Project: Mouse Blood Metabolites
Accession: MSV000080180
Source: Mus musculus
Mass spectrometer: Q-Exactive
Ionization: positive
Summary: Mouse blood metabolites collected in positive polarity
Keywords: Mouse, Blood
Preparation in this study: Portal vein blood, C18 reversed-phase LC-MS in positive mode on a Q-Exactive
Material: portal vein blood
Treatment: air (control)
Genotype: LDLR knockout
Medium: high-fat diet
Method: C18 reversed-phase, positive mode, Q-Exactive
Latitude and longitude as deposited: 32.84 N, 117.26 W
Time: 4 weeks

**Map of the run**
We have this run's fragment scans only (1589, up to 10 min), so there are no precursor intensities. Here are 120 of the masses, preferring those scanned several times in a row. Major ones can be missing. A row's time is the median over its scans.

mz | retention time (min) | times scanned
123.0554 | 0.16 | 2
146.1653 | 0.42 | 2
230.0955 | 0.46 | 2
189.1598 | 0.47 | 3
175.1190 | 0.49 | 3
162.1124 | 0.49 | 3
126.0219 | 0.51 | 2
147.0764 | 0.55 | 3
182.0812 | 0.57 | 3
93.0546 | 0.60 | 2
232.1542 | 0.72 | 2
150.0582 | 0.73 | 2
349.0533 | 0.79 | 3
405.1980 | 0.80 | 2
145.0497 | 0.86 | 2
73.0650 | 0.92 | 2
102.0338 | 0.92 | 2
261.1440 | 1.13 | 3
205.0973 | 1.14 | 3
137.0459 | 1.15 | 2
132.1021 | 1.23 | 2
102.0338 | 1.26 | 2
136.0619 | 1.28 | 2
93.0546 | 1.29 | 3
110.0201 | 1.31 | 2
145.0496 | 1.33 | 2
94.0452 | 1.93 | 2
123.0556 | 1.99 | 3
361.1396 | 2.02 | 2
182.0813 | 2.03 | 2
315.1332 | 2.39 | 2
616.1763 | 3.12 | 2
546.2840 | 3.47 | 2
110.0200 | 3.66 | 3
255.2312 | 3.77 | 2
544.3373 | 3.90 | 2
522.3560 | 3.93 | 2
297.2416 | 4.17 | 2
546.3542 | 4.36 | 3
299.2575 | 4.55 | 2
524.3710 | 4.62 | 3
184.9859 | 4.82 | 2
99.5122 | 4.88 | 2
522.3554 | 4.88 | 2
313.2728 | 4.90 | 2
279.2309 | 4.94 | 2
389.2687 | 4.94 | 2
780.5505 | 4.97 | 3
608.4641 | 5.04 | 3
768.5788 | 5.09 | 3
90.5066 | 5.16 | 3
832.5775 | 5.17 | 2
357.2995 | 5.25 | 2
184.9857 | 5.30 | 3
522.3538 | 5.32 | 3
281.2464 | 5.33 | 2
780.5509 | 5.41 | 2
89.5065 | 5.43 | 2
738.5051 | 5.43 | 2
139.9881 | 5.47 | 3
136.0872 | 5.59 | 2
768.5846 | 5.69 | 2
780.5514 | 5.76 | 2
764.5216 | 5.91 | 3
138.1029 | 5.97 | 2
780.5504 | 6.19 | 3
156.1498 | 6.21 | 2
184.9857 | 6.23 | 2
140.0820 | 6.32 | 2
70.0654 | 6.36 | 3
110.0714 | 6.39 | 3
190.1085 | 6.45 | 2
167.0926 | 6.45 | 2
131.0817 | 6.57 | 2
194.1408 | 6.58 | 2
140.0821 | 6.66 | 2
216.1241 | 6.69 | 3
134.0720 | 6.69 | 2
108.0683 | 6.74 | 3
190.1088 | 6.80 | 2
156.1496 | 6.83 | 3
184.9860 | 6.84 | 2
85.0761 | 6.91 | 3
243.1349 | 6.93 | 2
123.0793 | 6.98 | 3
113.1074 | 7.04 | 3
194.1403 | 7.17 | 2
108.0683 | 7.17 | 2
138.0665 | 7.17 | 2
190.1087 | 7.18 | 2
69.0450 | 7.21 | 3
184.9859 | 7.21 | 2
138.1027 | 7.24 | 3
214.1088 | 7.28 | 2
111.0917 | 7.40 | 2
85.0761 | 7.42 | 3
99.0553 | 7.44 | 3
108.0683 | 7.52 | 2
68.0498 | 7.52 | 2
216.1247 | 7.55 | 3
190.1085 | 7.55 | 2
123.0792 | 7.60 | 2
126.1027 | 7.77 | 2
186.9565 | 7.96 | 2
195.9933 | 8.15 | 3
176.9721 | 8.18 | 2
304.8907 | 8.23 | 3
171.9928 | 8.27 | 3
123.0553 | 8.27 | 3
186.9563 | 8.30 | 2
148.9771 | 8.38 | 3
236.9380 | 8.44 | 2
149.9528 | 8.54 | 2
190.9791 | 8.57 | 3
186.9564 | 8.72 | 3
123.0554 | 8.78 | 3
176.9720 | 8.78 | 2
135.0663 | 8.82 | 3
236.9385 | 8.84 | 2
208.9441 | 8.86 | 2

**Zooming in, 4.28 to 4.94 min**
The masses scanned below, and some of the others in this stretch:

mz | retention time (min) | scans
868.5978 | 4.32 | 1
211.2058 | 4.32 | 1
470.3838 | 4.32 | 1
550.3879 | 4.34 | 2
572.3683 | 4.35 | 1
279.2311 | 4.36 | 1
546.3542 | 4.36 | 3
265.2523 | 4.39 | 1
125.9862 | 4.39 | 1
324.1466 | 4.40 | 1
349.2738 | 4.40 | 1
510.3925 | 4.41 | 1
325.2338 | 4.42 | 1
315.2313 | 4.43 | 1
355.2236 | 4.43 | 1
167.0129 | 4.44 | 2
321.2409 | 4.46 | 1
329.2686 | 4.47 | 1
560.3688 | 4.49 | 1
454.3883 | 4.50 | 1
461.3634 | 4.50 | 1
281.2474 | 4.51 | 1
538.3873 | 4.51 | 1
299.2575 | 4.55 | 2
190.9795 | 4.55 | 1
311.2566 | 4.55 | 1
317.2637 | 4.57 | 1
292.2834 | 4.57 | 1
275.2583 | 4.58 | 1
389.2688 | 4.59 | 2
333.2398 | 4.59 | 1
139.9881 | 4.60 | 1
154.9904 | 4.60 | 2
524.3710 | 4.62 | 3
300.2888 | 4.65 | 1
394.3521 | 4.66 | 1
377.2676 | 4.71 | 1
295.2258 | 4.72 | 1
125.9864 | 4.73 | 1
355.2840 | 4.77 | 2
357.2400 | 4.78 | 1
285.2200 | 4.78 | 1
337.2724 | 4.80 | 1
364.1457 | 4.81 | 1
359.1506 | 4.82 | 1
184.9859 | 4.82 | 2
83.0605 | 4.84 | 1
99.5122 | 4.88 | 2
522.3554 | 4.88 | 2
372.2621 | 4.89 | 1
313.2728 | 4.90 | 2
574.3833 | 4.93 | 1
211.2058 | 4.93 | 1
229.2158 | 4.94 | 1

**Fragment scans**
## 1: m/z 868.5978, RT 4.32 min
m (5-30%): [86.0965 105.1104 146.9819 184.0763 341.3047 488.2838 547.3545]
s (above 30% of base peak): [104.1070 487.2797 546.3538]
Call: Low-mass fragments fit 104.1070 C5H14NO+, 86.0965 C5H12N+. Often a marker: 104.1070 (choline), 86.0965 (leucine or isoleucine immonium); isomers are possible. No formula scored well. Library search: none.

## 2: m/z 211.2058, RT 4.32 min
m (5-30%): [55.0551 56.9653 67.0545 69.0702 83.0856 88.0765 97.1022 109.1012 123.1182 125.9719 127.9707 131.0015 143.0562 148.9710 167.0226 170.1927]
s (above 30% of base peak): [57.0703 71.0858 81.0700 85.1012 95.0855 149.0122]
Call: [M+H-H2O]+ of C14H28O2; a weak lead is Myristic acid, CCCCCCCCCCCCCC(=O)O or something close to it. Estimated probability 0.52.
Annotated peaks: 55.0551 = C4H7+; 57.0703 = C4H9+; 67.0545 = C5H7+; 69.0702 = C5H9+; 71.0858 = C5H11+; 81.0700 = C6H9+; 83.0856 = C6H11+; 85.1012 = C6H13+; 95.0855 = C7H11+; 97.1022 = C7H13+; 109.1012 = C8H13+
Ranked candidates for C14H28O2 [M+H-H2O]+: Myristic acid, CCCCCCCCCCCCCC(=O)O (0.32); 2-hydroxytetradecan-5-one, CCCCCCCCCC(=O)CCC(C)O (0.08); 1-hydroxytetradecan-4-one, CCCCCCCCCCC(=O)CCCO (0.05); none of these (0.55)

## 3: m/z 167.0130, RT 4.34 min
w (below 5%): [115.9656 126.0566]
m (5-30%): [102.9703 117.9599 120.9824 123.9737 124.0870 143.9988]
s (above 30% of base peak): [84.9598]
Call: Reads as inorganic or metal-containing ion. Estimated probability 0.80.

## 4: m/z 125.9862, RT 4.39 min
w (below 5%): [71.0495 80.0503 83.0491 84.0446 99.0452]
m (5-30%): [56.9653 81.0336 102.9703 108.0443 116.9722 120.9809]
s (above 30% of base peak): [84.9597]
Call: Probably not a sample metabolite as such: calcium adduct ion, CaC3H4NO2+. Estimated probability 0.65.

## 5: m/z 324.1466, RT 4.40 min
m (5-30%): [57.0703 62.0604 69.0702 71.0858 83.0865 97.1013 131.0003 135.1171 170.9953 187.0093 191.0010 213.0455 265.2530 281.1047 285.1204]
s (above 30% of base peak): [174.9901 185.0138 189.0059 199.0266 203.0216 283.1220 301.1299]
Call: Low-mass fragments fit 135.1171 C10H15+, 97.1013 C7H13+, 83.0865 C6H11+, 71.0858 C5H11+, 69.0702 C5H9+, 62.0604 C2H8NO+, 57.0703 C4H9+. No formula scored well. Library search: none.

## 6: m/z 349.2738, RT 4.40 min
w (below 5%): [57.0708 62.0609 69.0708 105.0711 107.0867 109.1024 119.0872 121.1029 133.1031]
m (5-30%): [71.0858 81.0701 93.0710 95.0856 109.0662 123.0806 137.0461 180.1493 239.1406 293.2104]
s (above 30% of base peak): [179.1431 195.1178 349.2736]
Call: Tentative composition C22H37O3+. This scan alone may not settle the call. Estimated probability 0.86.
Annotated peaks: 57.0708 = C4H9+; 69.0708 = C5H9+; 71.0858 = C5H11+; 81.0701 = C6H9+; 95.0856 = C7H11+; 123.0806 = C8H11O+; 179.1431 = C12H19O+; 293.2104 = C18H29O3+ loss of C4H8; 349.2736 = C22H37O3+ precursor

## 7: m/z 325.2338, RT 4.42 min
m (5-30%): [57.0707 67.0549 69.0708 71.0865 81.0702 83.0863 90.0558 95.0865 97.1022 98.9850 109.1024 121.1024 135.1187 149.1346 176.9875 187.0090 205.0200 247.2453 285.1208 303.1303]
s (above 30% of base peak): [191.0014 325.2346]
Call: The ion is C17H34NaO4+. This ion alone may not settle the call.

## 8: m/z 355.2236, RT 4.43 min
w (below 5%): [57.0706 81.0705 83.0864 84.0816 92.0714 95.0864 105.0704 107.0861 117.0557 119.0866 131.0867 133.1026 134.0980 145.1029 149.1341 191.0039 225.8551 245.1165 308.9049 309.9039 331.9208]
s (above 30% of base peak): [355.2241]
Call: Low-mass fragments fit 119.0866 C9H11+, 107.0861 C8H11+, 105.0704 C8H9+, 95.0864 C7H11+, 92.0714 C3H10NO2+, 84.0816 C5H10N+, 83.0864 C6H11+, 81.0705 C6H9+, 57.0706 C4H9+. Often a marker: 84.0816 (lysine or pipecolate immonium); isomers are possible. No formula scored well. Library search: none.

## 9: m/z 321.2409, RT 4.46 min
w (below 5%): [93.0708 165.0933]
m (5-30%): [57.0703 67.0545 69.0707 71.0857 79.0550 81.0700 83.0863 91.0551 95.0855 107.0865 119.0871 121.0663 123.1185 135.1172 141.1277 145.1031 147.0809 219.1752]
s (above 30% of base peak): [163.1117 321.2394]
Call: C18H34NaO3+; most likely C18H34O3 as [M+Na]+. No structure assigned. Estimated probability 0.71. Likely class: Fatty Acyls. This ion alone may not settle the call.
Annotated peaks: 57.0703 = C4H9+; 67.0545 = C5H7+; 69.0707 = C5H9+; 71.0857 = C5H11+; 79.0550 = C6H7+; 81.0700 = C6H9+; 83.0863 = C6H11+; 91.0551 = C7H7+; 93.0708 = C7H9+; 95.0855 = C7H11+; 107.0865 = C8H11+; 135.1172 = C10H15+; 141.1277 = C9H17O+; 163.1117 = C11H15O+; 219.1752 = C15H23O+; 321.2394 = C18H34NaO3+ precursor

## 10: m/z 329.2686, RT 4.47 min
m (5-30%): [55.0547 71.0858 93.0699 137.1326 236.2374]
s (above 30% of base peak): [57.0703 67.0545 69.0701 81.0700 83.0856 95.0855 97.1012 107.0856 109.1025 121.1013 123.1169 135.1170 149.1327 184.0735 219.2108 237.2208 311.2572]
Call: Mass differences fit H2O to 311.2572. Low-mass fragments fit 137.1326 C10H17+, 123.1169 C9H15+, 121.1013 C9H13+, 107.0856 C8H11+, 97.1012 C7H13+, 95.0855 C7H11+, 93.0699 C7H9+, 83.0856 C6H11+, 81.0700 C6H9+, 71.0858 C5H11+, 69.0701 C5H9+, 67.0545 C5H7+, 57.0703 C4H9+, 55.0547 C4H7+. No formula scored well. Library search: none.

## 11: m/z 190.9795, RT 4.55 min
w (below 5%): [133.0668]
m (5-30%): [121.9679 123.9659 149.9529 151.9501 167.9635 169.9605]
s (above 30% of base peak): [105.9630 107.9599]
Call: Reads as inorganic or metal-containing ion. Estimated probability 0.80.

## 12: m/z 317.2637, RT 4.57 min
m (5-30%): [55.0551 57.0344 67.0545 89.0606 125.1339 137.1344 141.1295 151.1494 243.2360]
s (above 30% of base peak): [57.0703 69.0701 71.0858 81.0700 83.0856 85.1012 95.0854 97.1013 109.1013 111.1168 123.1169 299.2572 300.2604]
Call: Low-mass fragments fit 111.1168 C8H15+, 109.1013 C8H13+, 97.1013 C7H13+, 95.0854 C7H11+, 89.0606 C4H9O2+, 85.1012 C6H13+, 83.0856 C6H11+, 81.0700 C6H9+, 71.0858 C5H11+, 69.0701 C5H9+, 67.0545 C5H7+, 57.0703 C4H9+, 57.0344 C3H5O+, 55.0551 C4H7+. No formula scored well. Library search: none.

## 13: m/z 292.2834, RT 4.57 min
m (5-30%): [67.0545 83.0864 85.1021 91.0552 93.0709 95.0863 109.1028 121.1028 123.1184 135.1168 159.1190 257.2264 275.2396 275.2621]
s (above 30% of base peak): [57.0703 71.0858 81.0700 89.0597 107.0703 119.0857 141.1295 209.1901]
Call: Low-mass fragments fit 107.0703 C4H11O3+, 91.0552 C7H7+, 89.0597 C4H9O2+, 85.1021 C6H13+, 83.0864 C6H11+, 81.0700 C6H9+, 71.0858 C5H11+, 67.0545 C5H7+, 57.0703 C4H9+. Often a marker: 89.0597 (polyethylene glycol unit); isomers are possible. No formula scored well. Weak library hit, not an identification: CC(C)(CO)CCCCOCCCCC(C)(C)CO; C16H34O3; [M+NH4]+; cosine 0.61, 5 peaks.

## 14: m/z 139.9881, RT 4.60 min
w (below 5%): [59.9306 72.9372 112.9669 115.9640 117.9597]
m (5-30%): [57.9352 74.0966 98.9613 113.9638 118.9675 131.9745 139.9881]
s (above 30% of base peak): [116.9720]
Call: Reads as inorganic or metal-containing ion. Estimated probability 0.80.

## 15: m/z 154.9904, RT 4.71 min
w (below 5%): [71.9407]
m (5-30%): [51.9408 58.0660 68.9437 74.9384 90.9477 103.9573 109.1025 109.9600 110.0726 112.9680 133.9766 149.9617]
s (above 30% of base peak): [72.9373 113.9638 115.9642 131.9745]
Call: Reads as inorganic or metal-containing ion. Estimated probability 0.80.

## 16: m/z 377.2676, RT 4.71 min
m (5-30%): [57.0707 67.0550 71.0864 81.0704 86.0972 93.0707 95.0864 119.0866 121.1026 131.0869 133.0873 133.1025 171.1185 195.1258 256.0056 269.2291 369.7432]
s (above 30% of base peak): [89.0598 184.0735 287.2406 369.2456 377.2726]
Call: Low-mass fragments fit 119.0866 C9H11+, 95.0864 C7H11+, 93.0707 C7H9+, 89.0598 C4H9O2+, 86.0972 C5H12N+, 81.0704 C6H9+, 71.0864 C5H11+, 67.0550 C5H7+, 57.0707 C4H9+. Often a marker: 89.0598 (polyethylene glycol unit); isomers are possible. No formula scored well. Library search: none.

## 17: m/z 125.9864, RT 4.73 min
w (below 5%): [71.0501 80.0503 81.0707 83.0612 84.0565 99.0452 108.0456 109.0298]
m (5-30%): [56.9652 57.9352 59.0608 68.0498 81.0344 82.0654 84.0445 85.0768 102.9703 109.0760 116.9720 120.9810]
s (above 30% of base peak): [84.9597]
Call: Reads as inorganic or metal-containing ion. This scan alone may not settle the call. Estimated probability 0.73.

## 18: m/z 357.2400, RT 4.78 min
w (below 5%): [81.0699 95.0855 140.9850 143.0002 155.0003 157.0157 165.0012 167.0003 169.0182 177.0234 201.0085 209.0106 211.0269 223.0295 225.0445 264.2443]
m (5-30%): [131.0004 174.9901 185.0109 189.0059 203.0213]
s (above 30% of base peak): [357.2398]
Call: Probably not a sample metabolite as such: calcium adduct ion, CaC15H38N2O3Na+. Estimated probability 0.58.

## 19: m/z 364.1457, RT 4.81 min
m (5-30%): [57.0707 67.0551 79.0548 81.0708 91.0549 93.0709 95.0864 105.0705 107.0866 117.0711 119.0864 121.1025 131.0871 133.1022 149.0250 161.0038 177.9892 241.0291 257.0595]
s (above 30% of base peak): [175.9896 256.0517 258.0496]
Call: Low-mass fragments fit 133.1022 C10H13+, 119.0864 C9H11+, 107.0866 C8H11+, 105.0705 C8H9+, 95.0864 C7H11+, 93.0709 C7H9+, 91.0549 C7H7+, 81.0708 C6H9+, 79.0548 C6H7+, 67.0551 C5H7+, 57.0707 C4H9+. No formula scored well. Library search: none.

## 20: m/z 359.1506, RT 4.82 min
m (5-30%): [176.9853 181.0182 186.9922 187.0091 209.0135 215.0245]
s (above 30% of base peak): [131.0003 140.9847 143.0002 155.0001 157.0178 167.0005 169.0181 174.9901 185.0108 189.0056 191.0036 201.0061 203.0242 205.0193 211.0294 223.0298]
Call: Reads as metal adduct ion. Estimated probability 0.66.

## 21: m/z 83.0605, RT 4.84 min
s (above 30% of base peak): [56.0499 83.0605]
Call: C4H7N2+; most likely C4H6N2 as [M+H]+. No structure assigned. Estimated probability 0.83.
Annotated peaks: 56.0499 = C3H6N+ loss of HCN; 83.0605 = C4H7N2+ precursor
Ranked candidates for C4H6N2 [M+H]+: Fomepizole, Cc1cn[nH]c1 (0.15); 4-methylimidazole, Cc1cnc[nH]1 (0.08); 1-Methylimidazole, Cn1ccnc1 (0.08); 2-Methylimidazole, Cc1ncc[nH]1 (0.04); none of these (0.65)

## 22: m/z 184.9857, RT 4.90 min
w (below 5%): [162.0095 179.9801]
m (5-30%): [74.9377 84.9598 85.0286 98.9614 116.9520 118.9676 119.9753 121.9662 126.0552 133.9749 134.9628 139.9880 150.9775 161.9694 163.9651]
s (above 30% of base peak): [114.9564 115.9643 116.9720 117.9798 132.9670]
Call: Reads as inorganic or metal-containing ion. Estimated probability 0.80.

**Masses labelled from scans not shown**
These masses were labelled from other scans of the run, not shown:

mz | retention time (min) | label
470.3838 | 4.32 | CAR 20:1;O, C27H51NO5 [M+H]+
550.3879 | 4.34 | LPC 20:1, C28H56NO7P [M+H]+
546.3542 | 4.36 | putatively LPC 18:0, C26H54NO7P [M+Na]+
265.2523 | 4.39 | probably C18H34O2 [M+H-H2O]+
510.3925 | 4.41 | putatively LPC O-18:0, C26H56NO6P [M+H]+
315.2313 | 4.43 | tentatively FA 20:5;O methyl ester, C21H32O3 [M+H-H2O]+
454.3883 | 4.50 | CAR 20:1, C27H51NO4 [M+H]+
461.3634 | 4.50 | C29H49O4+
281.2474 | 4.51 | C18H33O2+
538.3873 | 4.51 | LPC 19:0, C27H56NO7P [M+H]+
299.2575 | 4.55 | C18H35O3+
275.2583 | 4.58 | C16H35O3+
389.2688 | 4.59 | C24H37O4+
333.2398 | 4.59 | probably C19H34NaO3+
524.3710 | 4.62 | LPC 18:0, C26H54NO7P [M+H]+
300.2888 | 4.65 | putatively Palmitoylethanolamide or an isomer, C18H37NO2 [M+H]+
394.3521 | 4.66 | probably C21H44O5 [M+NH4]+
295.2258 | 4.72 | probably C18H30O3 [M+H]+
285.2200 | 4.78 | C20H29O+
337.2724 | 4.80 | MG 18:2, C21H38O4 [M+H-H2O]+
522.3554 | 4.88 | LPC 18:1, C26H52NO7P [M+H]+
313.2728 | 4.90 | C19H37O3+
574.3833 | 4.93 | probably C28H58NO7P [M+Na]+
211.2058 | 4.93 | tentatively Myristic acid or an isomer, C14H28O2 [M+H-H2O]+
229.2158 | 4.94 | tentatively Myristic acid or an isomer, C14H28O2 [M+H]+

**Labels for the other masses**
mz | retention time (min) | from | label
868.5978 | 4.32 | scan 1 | unknown
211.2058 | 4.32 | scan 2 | tentatively Myristic acid or an isomer, C14H28O2 [M+H-H2O]+
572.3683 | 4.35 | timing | probably [M+Na]+ of the molecule that gives 550.3879 (LPC 20:1)
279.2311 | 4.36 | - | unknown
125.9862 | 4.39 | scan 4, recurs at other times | probably a calcium adduct ion (perhaps background, or a peak's tail)
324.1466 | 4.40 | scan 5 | unknown
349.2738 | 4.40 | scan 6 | tentatively C22H37O3+
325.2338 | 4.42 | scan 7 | probably C17H34NaO4+
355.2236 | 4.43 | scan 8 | unknown
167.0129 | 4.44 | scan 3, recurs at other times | probably an inorganic or metal-containing ion (perhaps background, or a peak's tail)
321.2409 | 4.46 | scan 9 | probably C18H34O3 [M+Na]+
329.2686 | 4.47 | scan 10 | unknown
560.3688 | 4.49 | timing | probably [M+Na]+ of the molecule that gives 538.3873 (LPC 19:0)
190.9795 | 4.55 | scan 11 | probably an inorganic or metal-containing ion
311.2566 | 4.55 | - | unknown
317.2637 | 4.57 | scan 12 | unknown
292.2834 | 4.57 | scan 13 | unknown
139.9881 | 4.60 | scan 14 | probably an inorganic or metal-containing ion
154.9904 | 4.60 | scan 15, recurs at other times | probably an inorganic or metal-containing ion (perhaps background, or a peak's tail)
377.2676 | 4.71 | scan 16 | unknown
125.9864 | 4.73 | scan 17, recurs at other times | probably an inorganic or metal-containing ion (perhaps background, or a peak's tail)
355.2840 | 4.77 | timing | probably [M+H]+ of the molecule that gives 337.2724 (MG 18:2)
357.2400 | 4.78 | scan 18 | probably a calcium adduct ion
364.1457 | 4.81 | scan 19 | unknown
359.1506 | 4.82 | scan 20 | probably a metal adduct ion
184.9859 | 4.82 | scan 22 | probably an inorganic or metal-containing ion
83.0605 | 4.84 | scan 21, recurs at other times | probably C4H6N2 [M+H]+ (perhaps background, or a peak's tail)
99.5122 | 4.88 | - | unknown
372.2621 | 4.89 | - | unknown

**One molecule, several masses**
- At 4.34 min, 2 masses probably come from one molecule, LPC 20:1 (C28H56NO7P): 550.3879 [M+H]+ and 572.3683 [M+Na]+.
- At 4.51 min, 2 masses probably come from one molecule, LPC 19:0 (C27H56NO7P): 538.3873 [M+H]+ and 560.3688 [M+Na]+.
- At 4.80 min, 2 masses probably come from one molecule, MG 18:2 (C21H38O4): 337.2724 [M+H-H2O]+ and 355.2840 [M+H]+.